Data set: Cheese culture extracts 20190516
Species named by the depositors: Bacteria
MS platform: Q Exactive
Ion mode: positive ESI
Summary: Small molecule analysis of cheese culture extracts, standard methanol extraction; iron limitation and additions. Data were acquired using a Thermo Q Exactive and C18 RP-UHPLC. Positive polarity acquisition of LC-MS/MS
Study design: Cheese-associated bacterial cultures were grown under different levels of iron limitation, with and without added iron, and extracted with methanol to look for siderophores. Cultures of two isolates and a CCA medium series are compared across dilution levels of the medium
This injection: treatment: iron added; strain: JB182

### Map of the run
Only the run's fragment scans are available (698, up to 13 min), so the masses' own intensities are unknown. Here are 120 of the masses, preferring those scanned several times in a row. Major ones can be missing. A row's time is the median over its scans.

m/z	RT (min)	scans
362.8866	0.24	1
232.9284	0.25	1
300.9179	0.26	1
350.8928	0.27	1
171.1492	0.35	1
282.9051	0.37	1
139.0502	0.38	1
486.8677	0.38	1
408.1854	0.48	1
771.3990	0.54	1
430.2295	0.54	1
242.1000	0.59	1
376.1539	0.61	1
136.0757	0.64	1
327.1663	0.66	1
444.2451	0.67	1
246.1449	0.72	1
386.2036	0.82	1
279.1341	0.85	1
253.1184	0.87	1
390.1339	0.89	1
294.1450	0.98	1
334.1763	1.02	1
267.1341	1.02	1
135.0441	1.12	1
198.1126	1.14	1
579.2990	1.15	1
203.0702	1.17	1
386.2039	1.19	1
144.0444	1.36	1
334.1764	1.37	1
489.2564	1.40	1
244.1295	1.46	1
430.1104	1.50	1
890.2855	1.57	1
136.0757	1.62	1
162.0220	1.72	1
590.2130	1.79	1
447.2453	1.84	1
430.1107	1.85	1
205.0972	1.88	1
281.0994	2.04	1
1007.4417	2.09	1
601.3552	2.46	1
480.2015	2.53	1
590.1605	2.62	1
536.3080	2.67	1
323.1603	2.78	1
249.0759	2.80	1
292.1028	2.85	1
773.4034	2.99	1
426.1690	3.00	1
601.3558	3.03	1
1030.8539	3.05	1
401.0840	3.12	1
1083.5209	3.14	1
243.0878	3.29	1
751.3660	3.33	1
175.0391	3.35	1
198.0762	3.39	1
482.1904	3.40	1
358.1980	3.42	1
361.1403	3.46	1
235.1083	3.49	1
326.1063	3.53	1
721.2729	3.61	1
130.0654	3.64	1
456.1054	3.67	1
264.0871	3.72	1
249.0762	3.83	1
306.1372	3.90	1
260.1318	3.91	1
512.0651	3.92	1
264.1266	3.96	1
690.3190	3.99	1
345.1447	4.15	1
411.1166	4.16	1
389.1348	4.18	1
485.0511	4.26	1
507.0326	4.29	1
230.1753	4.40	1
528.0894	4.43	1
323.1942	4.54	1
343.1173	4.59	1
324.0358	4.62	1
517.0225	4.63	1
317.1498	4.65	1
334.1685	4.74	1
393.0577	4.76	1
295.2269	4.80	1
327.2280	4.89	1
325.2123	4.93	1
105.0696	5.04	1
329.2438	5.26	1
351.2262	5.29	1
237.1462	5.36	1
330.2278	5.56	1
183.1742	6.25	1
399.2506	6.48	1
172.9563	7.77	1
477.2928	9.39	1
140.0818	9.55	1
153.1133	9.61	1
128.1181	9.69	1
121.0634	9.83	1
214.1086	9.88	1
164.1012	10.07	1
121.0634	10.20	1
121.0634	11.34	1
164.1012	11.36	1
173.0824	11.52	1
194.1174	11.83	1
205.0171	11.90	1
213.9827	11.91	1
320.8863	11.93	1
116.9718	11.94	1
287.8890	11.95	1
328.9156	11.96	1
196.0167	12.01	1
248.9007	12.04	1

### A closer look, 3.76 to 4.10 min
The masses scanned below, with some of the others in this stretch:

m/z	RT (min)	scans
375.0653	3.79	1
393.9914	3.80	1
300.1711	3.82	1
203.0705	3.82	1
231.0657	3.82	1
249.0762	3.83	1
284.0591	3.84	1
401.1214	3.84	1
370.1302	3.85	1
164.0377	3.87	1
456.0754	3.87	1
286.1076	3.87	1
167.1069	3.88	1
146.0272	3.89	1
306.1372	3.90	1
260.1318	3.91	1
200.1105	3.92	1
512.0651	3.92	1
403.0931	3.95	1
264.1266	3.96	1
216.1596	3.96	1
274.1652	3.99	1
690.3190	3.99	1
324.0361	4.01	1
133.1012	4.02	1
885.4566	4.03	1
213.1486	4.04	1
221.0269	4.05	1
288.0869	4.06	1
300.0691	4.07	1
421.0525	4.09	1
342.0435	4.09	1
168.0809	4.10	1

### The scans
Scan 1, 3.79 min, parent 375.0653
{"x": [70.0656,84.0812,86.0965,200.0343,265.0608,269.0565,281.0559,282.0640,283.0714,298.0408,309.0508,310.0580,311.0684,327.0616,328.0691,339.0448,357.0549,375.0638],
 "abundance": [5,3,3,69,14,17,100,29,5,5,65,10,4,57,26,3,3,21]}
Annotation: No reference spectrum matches. Tentative formulas, best first: C17H15N2O6S+, score 0.36. Losses from the precursor: CH4S to 327.0616.

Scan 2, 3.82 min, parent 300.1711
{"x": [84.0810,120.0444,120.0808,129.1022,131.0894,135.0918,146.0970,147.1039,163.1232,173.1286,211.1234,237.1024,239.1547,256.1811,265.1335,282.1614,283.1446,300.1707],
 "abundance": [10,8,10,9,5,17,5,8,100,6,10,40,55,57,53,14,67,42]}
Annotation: C17H22N3O2+; most likely C17H21N3O2 as [M+H]+. No structure assigned. (p = 0.78).
Annotated peaks: m/z 300.1707 C17H22N3O2+ (precursor) | m/z 283.1446 C17H19N2O2+ (NH3 lost) | m/z 265.1335 C17H17N2O+ (H2O + NH3 lost) | m/z 256.1811 C16H22N3+ (CO2 lost) | m/z 239.1547 C16H19N2+ (CH3NO2 lost) | m/z 237.1024 C15H13N2O+ | m/z 211.1234 C14H15N2+ (C3H7NO2 lost) | m/z 173.1286 C8H17N2O2+ | m/z 163.1232 C10H15N2+ | m/z 146.0970 C10H12N+ | m/z 135.0918 C8H11N2+ | m/z 129.1022 C6H13N2O+ | m/z 120.0808 C8H10N+ | m/z 120.0444 C7H6NO+ | m/z 84.0810 C5H10N+

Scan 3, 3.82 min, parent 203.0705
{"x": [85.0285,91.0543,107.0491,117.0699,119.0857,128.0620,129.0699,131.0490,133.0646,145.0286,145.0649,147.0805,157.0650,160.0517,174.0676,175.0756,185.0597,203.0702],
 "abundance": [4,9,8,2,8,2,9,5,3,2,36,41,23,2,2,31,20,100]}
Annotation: Composition C12H11O3+; not identified further. (p = 1.00).
Annotated peaks: m/z 203.0702 C12H11O3+ (precursor) | m/z 185.0597 C12H9O2+ (H2O lost) | m/z 175.0756 C11H11O2+ (CO lost) | m/z 157.0650 C11H9O+ (CH2O2 lost) | m/z 147.0805 C10H11O+ (C2O2 lost) | m/z 145.0649 C10H9O+ (C2H2O2 lost) | m/z 145.0286 C9H5O2+ (C3H6O lost) | m/z 133.0646 C9H9O+ (C3H2O2 lost) | m/z 131.0490 C9H7O+ (C3H4O2 lost) | m/z 129.0699 C10H9+ (C2H2O3 lost) | m/z 119.0857 C9H11+ (C3O3 lost) | m/z 117.0699 C9H9+ (C3H2O3 lost) | m/z 107.0491 C7H7O+ (C5H4O2 lost) | m/z 91.0543 C7H7+ | m/z 85.0285 C4H5O2+

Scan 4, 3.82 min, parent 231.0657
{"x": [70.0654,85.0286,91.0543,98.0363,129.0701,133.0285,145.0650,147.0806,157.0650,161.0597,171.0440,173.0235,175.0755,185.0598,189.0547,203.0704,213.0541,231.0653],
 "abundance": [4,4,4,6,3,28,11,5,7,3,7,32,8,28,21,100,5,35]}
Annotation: Composition C13H11O4+; not identified further. (p = 0.97).
Annotated peaks: m/z 231.0653 C13H11O4+ (precursor) | m/z 213.0541 C13H9O3+ (H2O lost) | m/z 203.0704 C12H11O3+ (CO lost) | m/z 189.0547 C11H9O3+ (C2H2O lost) | m/z 185.0598 C12H9O2+ (CH2O2 lost) | m/z 175.0755 C11H11O2+ (C2O2 lost) | m/z 171.0440 C11H7O2+ (C2H4O2 lost) | m/z 157.0650 C11H9O+ (C2H2O3 lost) | m/z 147.0806 C10H11O+ (C3O3 lost) | m/z 145.0650 C10H9O+ (C3H2O3 lost) | m/z 133.0285 C8H5O2+ (C5H6O2 lost)

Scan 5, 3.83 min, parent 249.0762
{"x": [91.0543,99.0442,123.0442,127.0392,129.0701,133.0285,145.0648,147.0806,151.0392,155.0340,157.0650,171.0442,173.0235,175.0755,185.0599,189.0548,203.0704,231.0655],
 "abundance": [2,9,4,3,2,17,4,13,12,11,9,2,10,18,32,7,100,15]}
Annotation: C13H13O5+; most likely C13H12O5 as [M+H]+. No structure assigned. (p = 0.98).
Annotated peaks: m/z 231.0655 C13H11O4+ (H2O lost) | m/z 203.0704 C12H11O3+ (CH2O2 lost) | m/z 189.0548 C11H9O3+ (C2H4O2 lost) | m/z 185.0599 C12H9O2+ (CH2O2 + H2O lost) | m/z 175.0755 C11H11O2+ (C2H2O3 lost) | m/z 157.0650 C11H9O+ (C2H4O4 lost) | m/z 155.0340 C7H7O4+ (C6H6O lost) | m/z 151.0392 C8H7O3+ (C5H6O2 lost) | m/z 147.0806 C10H11O+ | m/z 145.0648 C10H9O+ | m/z 133.0285 C8H5O2+ | m/z 99.0442 C5H7O2+

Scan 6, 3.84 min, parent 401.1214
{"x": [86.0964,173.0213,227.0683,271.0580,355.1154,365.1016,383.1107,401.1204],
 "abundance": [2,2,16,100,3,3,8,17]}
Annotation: Tentative composition C19H22NaO8+. (p = 0.66).
Annotated peaks: m/z 401.1204 C19H22NaO8+ (precursor) | m/z 383.1107 C19H20NaO7+ (H2O lost) | m/z 271.0580 C13H12NaO5+ | m/z 227.0683 C12H12NaO3+

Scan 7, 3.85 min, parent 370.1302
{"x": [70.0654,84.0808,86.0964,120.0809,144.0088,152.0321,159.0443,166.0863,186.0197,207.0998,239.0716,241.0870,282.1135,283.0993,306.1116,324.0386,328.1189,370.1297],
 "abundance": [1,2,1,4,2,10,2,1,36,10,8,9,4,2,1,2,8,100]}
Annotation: C15H25NNaO6S+; most likely C15H25NO6S as [M+Na]+. No structure assigned. (p = 0.96). Likely class: Carboxylic acids and derivatives.
Annotated peaks: m/z 370.1297 C15H25NNaO6S+ (precursor) | m/z 328.1189 C13H23NNaO5S+ (C2H2O lost) | m/z 283.0993 C14H19O4S+ | m/z 282.1135 C12H21NNaO3S+ (C3H4O3 lost) | m/z 241.0870 C10H18NaO3S+ | m/z 239.0716 C10H16NaO3S+ | m/z 207.0998 C10H16NaO3+ | m/z 152.0321 C5H7NNaO3+ | m/z 120.0809 C8H10N+ | m/z 84.0808 C5H10N+

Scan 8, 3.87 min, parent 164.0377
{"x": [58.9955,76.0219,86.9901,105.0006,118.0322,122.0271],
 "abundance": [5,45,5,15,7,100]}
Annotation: [M+H]+, C5H9NO3S, CC(O)=NC(CS)C(=O)O, N-acetyl-l-cysteine [level 2].
Annotated peaks: m/z 122.0271 C3H8NO2S+ (C2H2O lost) | m/z 118.0322 C4H8NOS+ (CH2O2 lost) | m/z 105.0006 C3H5O2S+ (C2H5NO lost) | m/z 86.9901 C3H3OS+ (C2H7NO2 lost) | m/z 76.0219 C2H6NS+ (C3H4O3 lost) | m/z 58.9955 C2H3S+

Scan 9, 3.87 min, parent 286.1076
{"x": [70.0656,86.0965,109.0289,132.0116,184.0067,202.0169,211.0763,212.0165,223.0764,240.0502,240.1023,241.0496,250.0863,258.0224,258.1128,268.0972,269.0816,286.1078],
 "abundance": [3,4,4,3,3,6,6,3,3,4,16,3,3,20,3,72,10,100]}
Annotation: Composition C16H16NO4+; not identified further. (p = 1.00).
Annotated peaks: m/z 286.1078 C16H16NO4+ (precursor) | m/z 269.0816 C16H13O4+ (NH3 lost) | m/z 268.0972 C16H14NO3+ (H2O lost) | m/z 258.1128 C15H16NO3+ (CO lost) | m/z 241.0496 C14H9O4+ (C2H7N lost) | m/z 240.1023 C15H14NO2+ (CH2O2 lost) | m/z 223.0764 C15H11O2+ (CH5NO2 lost) | m/z 211.0763 C14H11O2+ (C2H5NO2 lost) | m/z 109.0289 C6H5O2+ | m/z 70.0656 C4H8N+

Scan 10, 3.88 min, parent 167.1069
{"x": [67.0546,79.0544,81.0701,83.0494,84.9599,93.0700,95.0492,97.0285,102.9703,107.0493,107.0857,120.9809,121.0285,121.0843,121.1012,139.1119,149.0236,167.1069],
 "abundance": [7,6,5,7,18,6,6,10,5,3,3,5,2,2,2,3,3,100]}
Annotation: Composition C10H15O2+; not identified further. (p = 1.00).
Annotated peaks: m/z 167.1069 C10H15O2+ (precursor) | m/z 139.1119 C9H15O+ (CO lost) | m/z 121.1012 C9H13+ (CH2O2 lost) | m/z 107.0857 C8H11+ (C2H4O2 lost) | m/z 107.0493 C7H7O+ (C3H8O lost) | m/z 97.0285 C5H5O2+ (C5H10 lost) | m/z 95.0492 C6H7O+ (C4H8O lost) | m/z 93.0700 C7H9+ (C3H6O2 lost) | m/z 83.0494 C5H7O+ (C5H8O lost) | m/z 81.0701 C6H9+ (C4H6O2 lost) | m/z 79.0544 C6H7+ (C4H8O2 lost) | m/z 67.0546 C5H7+
Ranked candidates for C10H14O2 [M+H]+: 6-Pentyl-2H-pyran-2-one, CCCCCc1cccc(=O)o1, p=0.28 | something else, p=0.72

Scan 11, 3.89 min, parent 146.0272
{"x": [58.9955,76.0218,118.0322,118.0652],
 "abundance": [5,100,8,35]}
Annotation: Composition C5H8NO2S+; not identified further. (p = 0.99).
Annotated peaks: m/z 118.0322 C4H8NOS+ (CO lost) | m/z 76.0218 C2H6NS+ (C3H2O2 lost) | m/z 58.9955 C2H3S+ (C3H5NO2 lost)
Ranked candidates: N-acetyl-l-cysteine, CC(=O)NC(CS)C(=O)O as [M+H-H2O]+, p=0.17 | 2-methyl-4-(sulfanylmethyl)-4H-1,3-oxazol-5-one, CC1=NC(CS)C(=O)O1 as [M+H]+, p=0.05 | something else, p=0.78

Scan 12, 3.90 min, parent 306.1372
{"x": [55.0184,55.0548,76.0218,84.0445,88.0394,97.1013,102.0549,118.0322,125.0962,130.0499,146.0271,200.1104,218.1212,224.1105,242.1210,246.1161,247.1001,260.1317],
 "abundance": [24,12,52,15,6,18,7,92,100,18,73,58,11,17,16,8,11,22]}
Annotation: C13H24NO5S+; most likely C13H23NO5S as [M+H]+. No structure assigned. (p = 0.97).
Annotated peaks: m/z 260.1317 C12H22NO3S+ (CH2O2 lost) | m/z 247.1001 C11H19O4S+ (C2H5NO lost) | m/z 246.1161 C11H20NO3S+ (C2H4O2 lost) | m/z 242.1210 C12H20NO2S+ (CH2O2 + H2O lost) | m/z 224.1105 C12H18NOS+ | m/z 218.1212 C10H20NO2S+ (C3H4O3 lost) | m/z 200.1104 C10H18NOS+ | m/z 146.0271 C5H8NO2S+ | m/z 130.0499 C5H8NO3+ | m/z 125.0962 C8H13O+ | m/z 118.0322 C4H8NOS+ | m/z 102.0549 C4H8NO2+ | m/z 97.1013 C7H13+ | m/z 88.0394 C3H6NO2+ | m/z 84.0445 C4H6NO+ | m/z 76.0218 C2H6NS+ | m/z 55.0548 C4H7+ | m/z 55.0184 C3H3O+

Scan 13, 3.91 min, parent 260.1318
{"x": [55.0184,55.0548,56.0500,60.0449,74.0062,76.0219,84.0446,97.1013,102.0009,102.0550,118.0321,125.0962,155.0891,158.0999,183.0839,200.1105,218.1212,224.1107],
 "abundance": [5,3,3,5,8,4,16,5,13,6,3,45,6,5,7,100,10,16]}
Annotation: Composition C12H22NO3S+; not identified further. (p = 0.99).
Annotated peaks: m/z 224.1107 C12H18NOS+ (2 H2O lost) | m/z 218.1212 C10H20NO2S+ (C2H2O lost) | m/z 200.1105 C10H18NOS+ (C2H4O2 lost) | m/z 183.0839 C10H15OS+ (C2H7NO2 lost) | m/z 158.0999 C8H16NS+ | m/z 155.0891 C9H15S+ | m/z 125.0962 C8H13O+ | m/z 102.0550 C4H8NO2+ | m/z 102.0009 C3H4NOS+ | m/z 97.1013 C7H13+ | m/z 84.0446 C4H6NO+ | m/z 74.0062 C2H4NS+ | m/z 60.0449 C2H6NO+ | m/z 55.0184 C3H3O+

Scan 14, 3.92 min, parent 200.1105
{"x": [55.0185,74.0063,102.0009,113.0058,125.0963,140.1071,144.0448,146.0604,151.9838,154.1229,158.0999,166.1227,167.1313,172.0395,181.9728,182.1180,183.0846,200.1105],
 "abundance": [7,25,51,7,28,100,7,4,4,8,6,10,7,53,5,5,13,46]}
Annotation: Composition C10H18NOS+; not identified further. (p = 0.98).
Annotated peaks: m/z 200.1105 C10H18NOS+ (precursor) | m/z 183.0846 C10H15OS+ (NH3 lost) | m/z 166.1227 C10H16NO+ (H2S lost) | m/z 158.0999 C8H16NS+ (C2H2O lost) | m/z 154.1229 C9H16NO+ (CH2S lost) | m/z 140.1071 C8H14NO+ (C2H4S lost) | m/z 125.0963 C8H13O+ (C2H5NS lost) | m/z 113.0058 C5H5OS+ (C5H13N lost) | m/z 102.0009 C3H4NOS+ (C7H14 lost) | m/z 74.0063 C2H4NS+ | m/z 55.0185 C3H3O+

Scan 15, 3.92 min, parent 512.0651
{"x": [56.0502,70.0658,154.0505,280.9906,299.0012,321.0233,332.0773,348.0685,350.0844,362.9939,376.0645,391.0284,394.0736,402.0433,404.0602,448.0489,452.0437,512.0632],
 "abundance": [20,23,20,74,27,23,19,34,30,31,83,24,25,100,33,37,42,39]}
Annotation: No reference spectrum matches. No formula scored well. Losses from the precursor: C2H4O2 to 452.0437, CH2O2 + H2O to 448.0489. By mass alone: 154.0505 C7H8NO3+.

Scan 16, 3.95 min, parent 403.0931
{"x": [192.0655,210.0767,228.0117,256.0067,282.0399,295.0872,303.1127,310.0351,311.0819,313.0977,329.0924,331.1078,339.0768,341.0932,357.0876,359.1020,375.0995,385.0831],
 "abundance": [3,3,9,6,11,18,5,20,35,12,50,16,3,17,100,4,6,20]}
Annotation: C22H15N2O6+; most likely C22H14N2O6 as [M+H]+. No structure assigned. (p = 0.92).
Annotated peaks: m/z 385.0831 C22H13N2O5+ (H2O lost) | m/z 357.0876 C21H13N2O4+ (CH2O2 lost) | m/z 341.0932 C21H13N2O3+ (CH2O3 lost) | m/z 331.1078 C20H15N2O3+ (C2O3 lost) | m/z 329.0924 C20H13N2O3+ (C2H2O3 lost) | m/z 313.0977 C20H13N2O2+ (C2H2O4 lost) | m/z 311.0819 C20H11N2O2+ (C2H4O4 lost) | m/z 303.1127 C19H15N2O2+ (C3O4 lost) | m/z 295.0872 C20H11N2O+ | m/z 282.0399 C15H8NO5+
Ranked candidates for C22H14N2O6 [M+H]+: N#CC(=Cc1ccc(-c2cc(C(=O)O)cc(C(=O)O)c2)o1)C(=O)Nc1ccccc1, p=0.10 | O=C1C(C2=NC(C(=O)O)C3C(=O)N(c4ccccc4)C(=O)C23)=C(O)c2ccccc21, p=0.09 | O=C(O)c1ccc2[nH]c3c(c(=O)c2c1)Cc1[nH]c2ccc(C(=O)O)cc2c(=O)c1C3, p=0.04 | something else, p=0.77

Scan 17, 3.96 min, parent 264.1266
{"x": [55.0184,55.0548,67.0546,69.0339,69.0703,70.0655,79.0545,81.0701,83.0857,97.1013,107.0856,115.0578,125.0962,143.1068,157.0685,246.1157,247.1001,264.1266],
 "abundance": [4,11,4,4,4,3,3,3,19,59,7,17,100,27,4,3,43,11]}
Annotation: Composition C11H22NO4S+; not identified further. (p = 1.00). Likely class: Carboxylic acids and derivatives.
Annotated peaks: m/z 264.1266 C11H22NO4S+ (precursor) | m/z 247.1001 C11H19O4S+ (NH3 lost) | m/z 157.0685 C8H13OS+ | m/z 143.1068 C8H15O2+ | m/z 125.0962 C8H13O+ | m/z 115.0578 C6H11S+ | m/z 107.0856 C8H11+ | m/z 97.1013 C7H13+ | m/z 83.0857 C6H11+ | m/z 55.0548 C4H7+ | m/z 55.0184 C3H3O+

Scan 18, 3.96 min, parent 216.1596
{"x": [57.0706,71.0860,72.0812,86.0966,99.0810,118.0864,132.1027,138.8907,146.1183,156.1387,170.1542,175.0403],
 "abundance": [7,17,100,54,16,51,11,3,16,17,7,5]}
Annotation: Level 3: related to the [M+H]+ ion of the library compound, CCCC(NC(=O)CC)C(=O)O, with +C3H6 (+42.0470 Da). 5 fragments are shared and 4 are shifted. Likely C11H21NO3, observed as [M+H]+. The scaffold is a hypothesis.
Annotated peaks: m/z 170.1542 C10H20NO+ (CH2O2 lost) | m/z 156.1387 C9H18NO+ (C2H4O2 lost) | m/z 146.1183 C7H16NO2+ (C4H6O lost) | m/z 132.1027 C6H14NO2+ (C5H8O lost) | m/z 118.0864 C5H12NO2+ (C6H10O lost) | m/z 99.0810 C6H11O+ | m/z 86.0966 C5H12N+ | m/z 72.0812 C4H10N+ | m/z 57.0706 C4H9+

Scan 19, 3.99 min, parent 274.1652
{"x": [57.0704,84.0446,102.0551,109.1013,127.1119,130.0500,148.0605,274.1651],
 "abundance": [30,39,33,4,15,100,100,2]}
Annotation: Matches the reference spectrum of Glu-C8:0. Formula C13H23NO5, ion [M+H]+, structure CCCCCCCC(=O)NC(CCC(=O)O)C(=O)O.
Annotated peaks: m/z 274.1651 C13H24NO5+ (precursor) | m/z 148.0605 C5H10NO4+ from *NC(CCC(=O)O)C(=O)O | m/z 130.0500 C5H8NO3+ | m/z 127.1119 C8H15O+ from *C(=O)CCCCCCC | m/z 109.1013 C8H13+ | m/z 102.0551 C4H8NO2+ | m/z 84.0446 C4H6NO+ | m/z 57.0704 C4H9+ from *CCCC

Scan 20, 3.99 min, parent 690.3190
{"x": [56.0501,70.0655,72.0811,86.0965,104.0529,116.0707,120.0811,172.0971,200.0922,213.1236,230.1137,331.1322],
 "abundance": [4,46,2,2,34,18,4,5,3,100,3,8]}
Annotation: Composition C33H48N5O9S+; not identified further. (p = 0.93). Likely class: Polypeptides.
Annotated peaks: m/z 213.1236 C10H17N2O3+ | m/z 172.0971 C8H14NO3+ | m/z 116.0707 C5H10NO2+ | m/z 104.0529 C4H10NS+ | m/z 70.0655 C4H8N+ | m/z 56.0501 C3H6N+

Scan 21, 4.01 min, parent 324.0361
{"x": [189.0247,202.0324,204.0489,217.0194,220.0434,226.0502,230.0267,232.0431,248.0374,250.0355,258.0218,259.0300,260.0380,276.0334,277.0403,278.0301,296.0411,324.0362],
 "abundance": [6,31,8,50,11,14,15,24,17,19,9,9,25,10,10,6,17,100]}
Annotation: Tentative composition C14H14NO4S2+. (p = 0.52).
Annotated peaks: m/z 324.0362 C14H14NO4S2+ (precursor) | m/z 296.0411 C13H14NO3S2+ (CO lost) | m/z 278.0301 C13H12NO2S2+ (CH2O2 lost) | m/z 277.0403 C13H11NO4S+• | m/z 276.0334 C13H10NO4S+ (CH4S lost) | m/z 260.0380 C13H10NO3S+ (CH4OS lost) | m/z 259.0300 C13H9NO3S+• | m/z 258.0218 C13H8NO3S+ | m/z 250.0355 C12H12NOS2+ (C2H2O3 lost) | m/z 248.0374 C12H10NO3S+ (C2H4OS lost) | m/z 232.0431 C12H10NO2S+ (C2H4O2S lost) | m/z 230.0267 C12H8NO2S+ (C2H6O2S lost) | m/z 226.0502 C13H8NO3+ | m/z 220.0434 C11H10NO2S+ | m/z 217.0194 C11H7NO2S+• | m/z 204.0489 C11H10NOS+ | m/z 202.0324 C11H8NOS+ | m/z 189.0247 C10H7NOS+•

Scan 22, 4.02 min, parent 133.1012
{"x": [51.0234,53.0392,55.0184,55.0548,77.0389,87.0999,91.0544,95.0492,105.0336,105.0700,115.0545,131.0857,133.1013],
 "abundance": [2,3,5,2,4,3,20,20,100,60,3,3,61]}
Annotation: Composition C10H13+; not identified further.

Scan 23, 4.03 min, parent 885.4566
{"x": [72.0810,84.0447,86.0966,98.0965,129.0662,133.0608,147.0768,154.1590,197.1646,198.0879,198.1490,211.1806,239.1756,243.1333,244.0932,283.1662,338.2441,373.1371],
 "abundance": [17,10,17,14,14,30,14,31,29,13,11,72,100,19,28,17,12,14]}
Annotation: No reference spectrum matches. No formula scored well. By mass alone: 154.1590 C10H20N+, 147.0768 C5H11N2O3+, 129.0662 C5H9N2O2+, 98.0965 C6H12N+, 86.0966 C5H12N+, 84.0447 C4H6NO+, 72.0810 C4H10N+.

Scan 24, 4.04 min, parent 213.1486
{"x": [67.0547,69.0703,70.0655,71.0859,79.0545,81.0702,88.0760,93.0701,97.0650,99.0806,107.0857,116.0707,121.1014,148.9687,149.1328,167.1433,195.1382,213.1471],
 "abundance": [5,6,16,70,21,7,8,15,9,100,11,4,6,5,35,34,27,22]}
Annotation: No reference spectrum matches. No formula scored well. Losses from the precursor: H2O to 195.1382, CH2O2 to 167.1433, CH2O2 + H2O to 149.1328. By mass alone: 167.1433 C11H19O+, 149.1328 C11H17+, 121.1014 C9H13+, 107.0857 C8H11+, 99.0806 C6H11O+, 97.0650 C6H9O+, 93.0701 C7H9+, 81.0702 C6H9+, 79.0545 C6H7+, 71.0859 C5H11+, 69.0703 C5H9+.

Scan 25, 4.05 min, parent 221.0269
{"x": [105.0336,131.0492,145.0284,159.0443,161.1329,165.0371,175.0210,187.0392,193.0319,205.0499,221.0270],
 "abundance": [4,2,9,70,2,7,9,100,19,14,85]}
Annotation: Tentative composition C11H9O3S+. (p = 0.89).
Annotated peaks: m/z 221.0270 C11H9O3S+ (precursor) | m/z 193.0319 C10H9O2S+ (CO lost) | m/z 187.0392 C11H7O3+ (H2S lost) | m/z 175.0210 C10H7OS+ (CH2O2 lost) | m/z 165.0371 C9H9OS+ (C2O2 lost) | m/z 159.0443 C10H7O2+ (CH2OS lost) | m/z 145.0284 C9H5O2+ (C2H4OS lost) | m/z 105.0336 C7H5O+

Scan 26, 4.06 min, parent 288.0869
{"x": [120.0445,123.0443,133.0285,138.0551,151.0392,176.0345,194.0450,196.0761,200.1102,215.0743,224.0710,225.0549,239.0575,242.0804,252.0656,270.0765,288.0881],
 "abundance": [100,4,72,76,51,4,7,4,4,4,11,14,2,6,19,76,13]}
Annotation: C15H14NO5+; most likely C15H13NO5 as [M+H]+. No structure assigned. (p = 0.98).
Annotated peaks: m/z 288.0881 C15H14NO5+ (precursor) | m/z 270.0765 C15H12NO4+ (H2O lost) | m/z 252.0656 C15H10NO3+ (2 H2O lost) | m/z 225.0549 C14H9O3+ (CH5NO2 lost) | m/z 224.0710 C14H10NO2+ (CH2O2 + H2O lost) | m/z 196.0761 C13H10NO+ (C2H4O4 lost) | m/z 194.0450 C9H8NO4+ (C6H6O lost) | m/z 151.0392 C8H7O3+ | m/z 138.0551 C7H8NO2+ | m/z 133.0285 C8H5O2+ | m/z 123.0443 C7H7O2+ | m/z 120.0445 C7H6NO+

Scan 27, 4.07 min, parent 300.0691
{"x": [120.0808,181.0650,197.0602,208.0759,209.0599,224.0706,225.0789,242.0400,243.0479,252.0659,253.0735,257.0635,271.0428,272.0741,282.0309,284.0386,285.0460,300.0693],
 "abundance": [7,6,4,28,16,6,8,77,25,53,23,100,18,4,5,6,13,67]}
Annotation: Composition C16H14NO3S+; not identified further. (p = 0.99).
Annotated peaks: m/z 300.0693 C16H14NO3S+ (precursor) | m/z 285.0460 C15H11NO3S+• | m/z 284.0386 C15H10NO3S+ (CH4 lost) | m/z 271.0428 C15H11O3S+ (CH3N lost) | m/z 257.0635 C15H13O2S+ (HNCO lost) | m/z 253.0735 C15H11NO3+• | m/z 252.0659 C15H10NO3+ (CH4S lost) | m/z 243.0479 C14H11O2S+ (C2H3NO lost) | m/z 242.0400 C14H10O2S+• | m/z 224.0706 C14H10NO2+ (C2H4OS lost) | m/z 209.0599 C14H9O2+ (C2H5NOS lost) | m/z 208.0759 C14H10NO+ (C2H4O2S lost) | m/z 181.0650 C13H9O+ | m/z 120.0808 C8H10N+

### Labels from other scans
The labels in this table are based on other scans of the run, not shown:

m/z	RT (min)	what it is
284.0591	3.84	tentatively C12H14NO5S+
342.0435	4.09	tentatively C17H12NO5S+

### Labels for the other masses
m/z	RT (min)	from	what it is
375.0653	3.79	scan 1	unlabelled
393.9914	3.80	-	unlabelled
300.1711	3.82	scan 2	probably C17H21N3O2 [M+H]+
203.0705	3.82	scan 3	C12H11O3+
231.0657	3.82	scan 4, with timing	probably [M+H-H2O]+ of the molecule that gives 249.0762 (C13H12O5)
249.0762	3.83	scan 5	probably C13H12O5 [M+H]+
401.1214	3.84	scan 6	tentatively C19H22NaO8+
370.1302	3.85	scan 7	probably C15H25NO6S [M+Na]+
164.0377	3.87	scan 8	putatively N-acetyl-l-cysteine, C5H9NO3S [M+H]+
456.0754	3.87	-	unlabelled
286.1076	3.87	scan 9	C16H16NO4+
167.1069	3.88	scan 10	C10H15O2+
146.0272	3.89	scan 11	C5H8NO2S+
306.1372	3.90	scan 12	probably C13H23NO5S [M+H]+
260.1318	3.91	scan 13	C12H22NO3S+
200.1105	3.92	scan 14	C10H18NOS+
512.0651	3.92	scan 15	unlabelled
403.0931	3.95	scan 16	probably C22H14N2O6 [M+H]+
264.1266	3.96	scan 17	C11H22NO4S+
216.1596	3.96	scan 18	probably C11H21NO3 [M+H]+
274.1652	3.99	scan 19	putatively Glu-C8:0, C13H23NO5 [M+H]+
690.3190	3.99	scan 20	C33H48N5O9S+
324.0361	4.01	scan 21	tentatively C14H14NO4S2+
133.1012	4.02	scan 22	probably C10H13+
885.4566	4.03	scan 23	unlabelled
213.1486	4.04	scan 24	unlabelled
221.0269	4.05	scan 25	tentatively C11H9O3S+
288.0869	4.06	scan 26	probably C15H13NO5 [M+H]+
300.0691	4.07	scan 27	C16H14NO3S+
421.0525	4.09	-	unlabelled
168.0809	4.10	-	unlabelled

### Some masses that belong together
- At 3.83 min, 2 masses probably come from one molecule, C13H12O5: 249.0762 [M+H]+ and 231.0657 [M+H-H2O]+.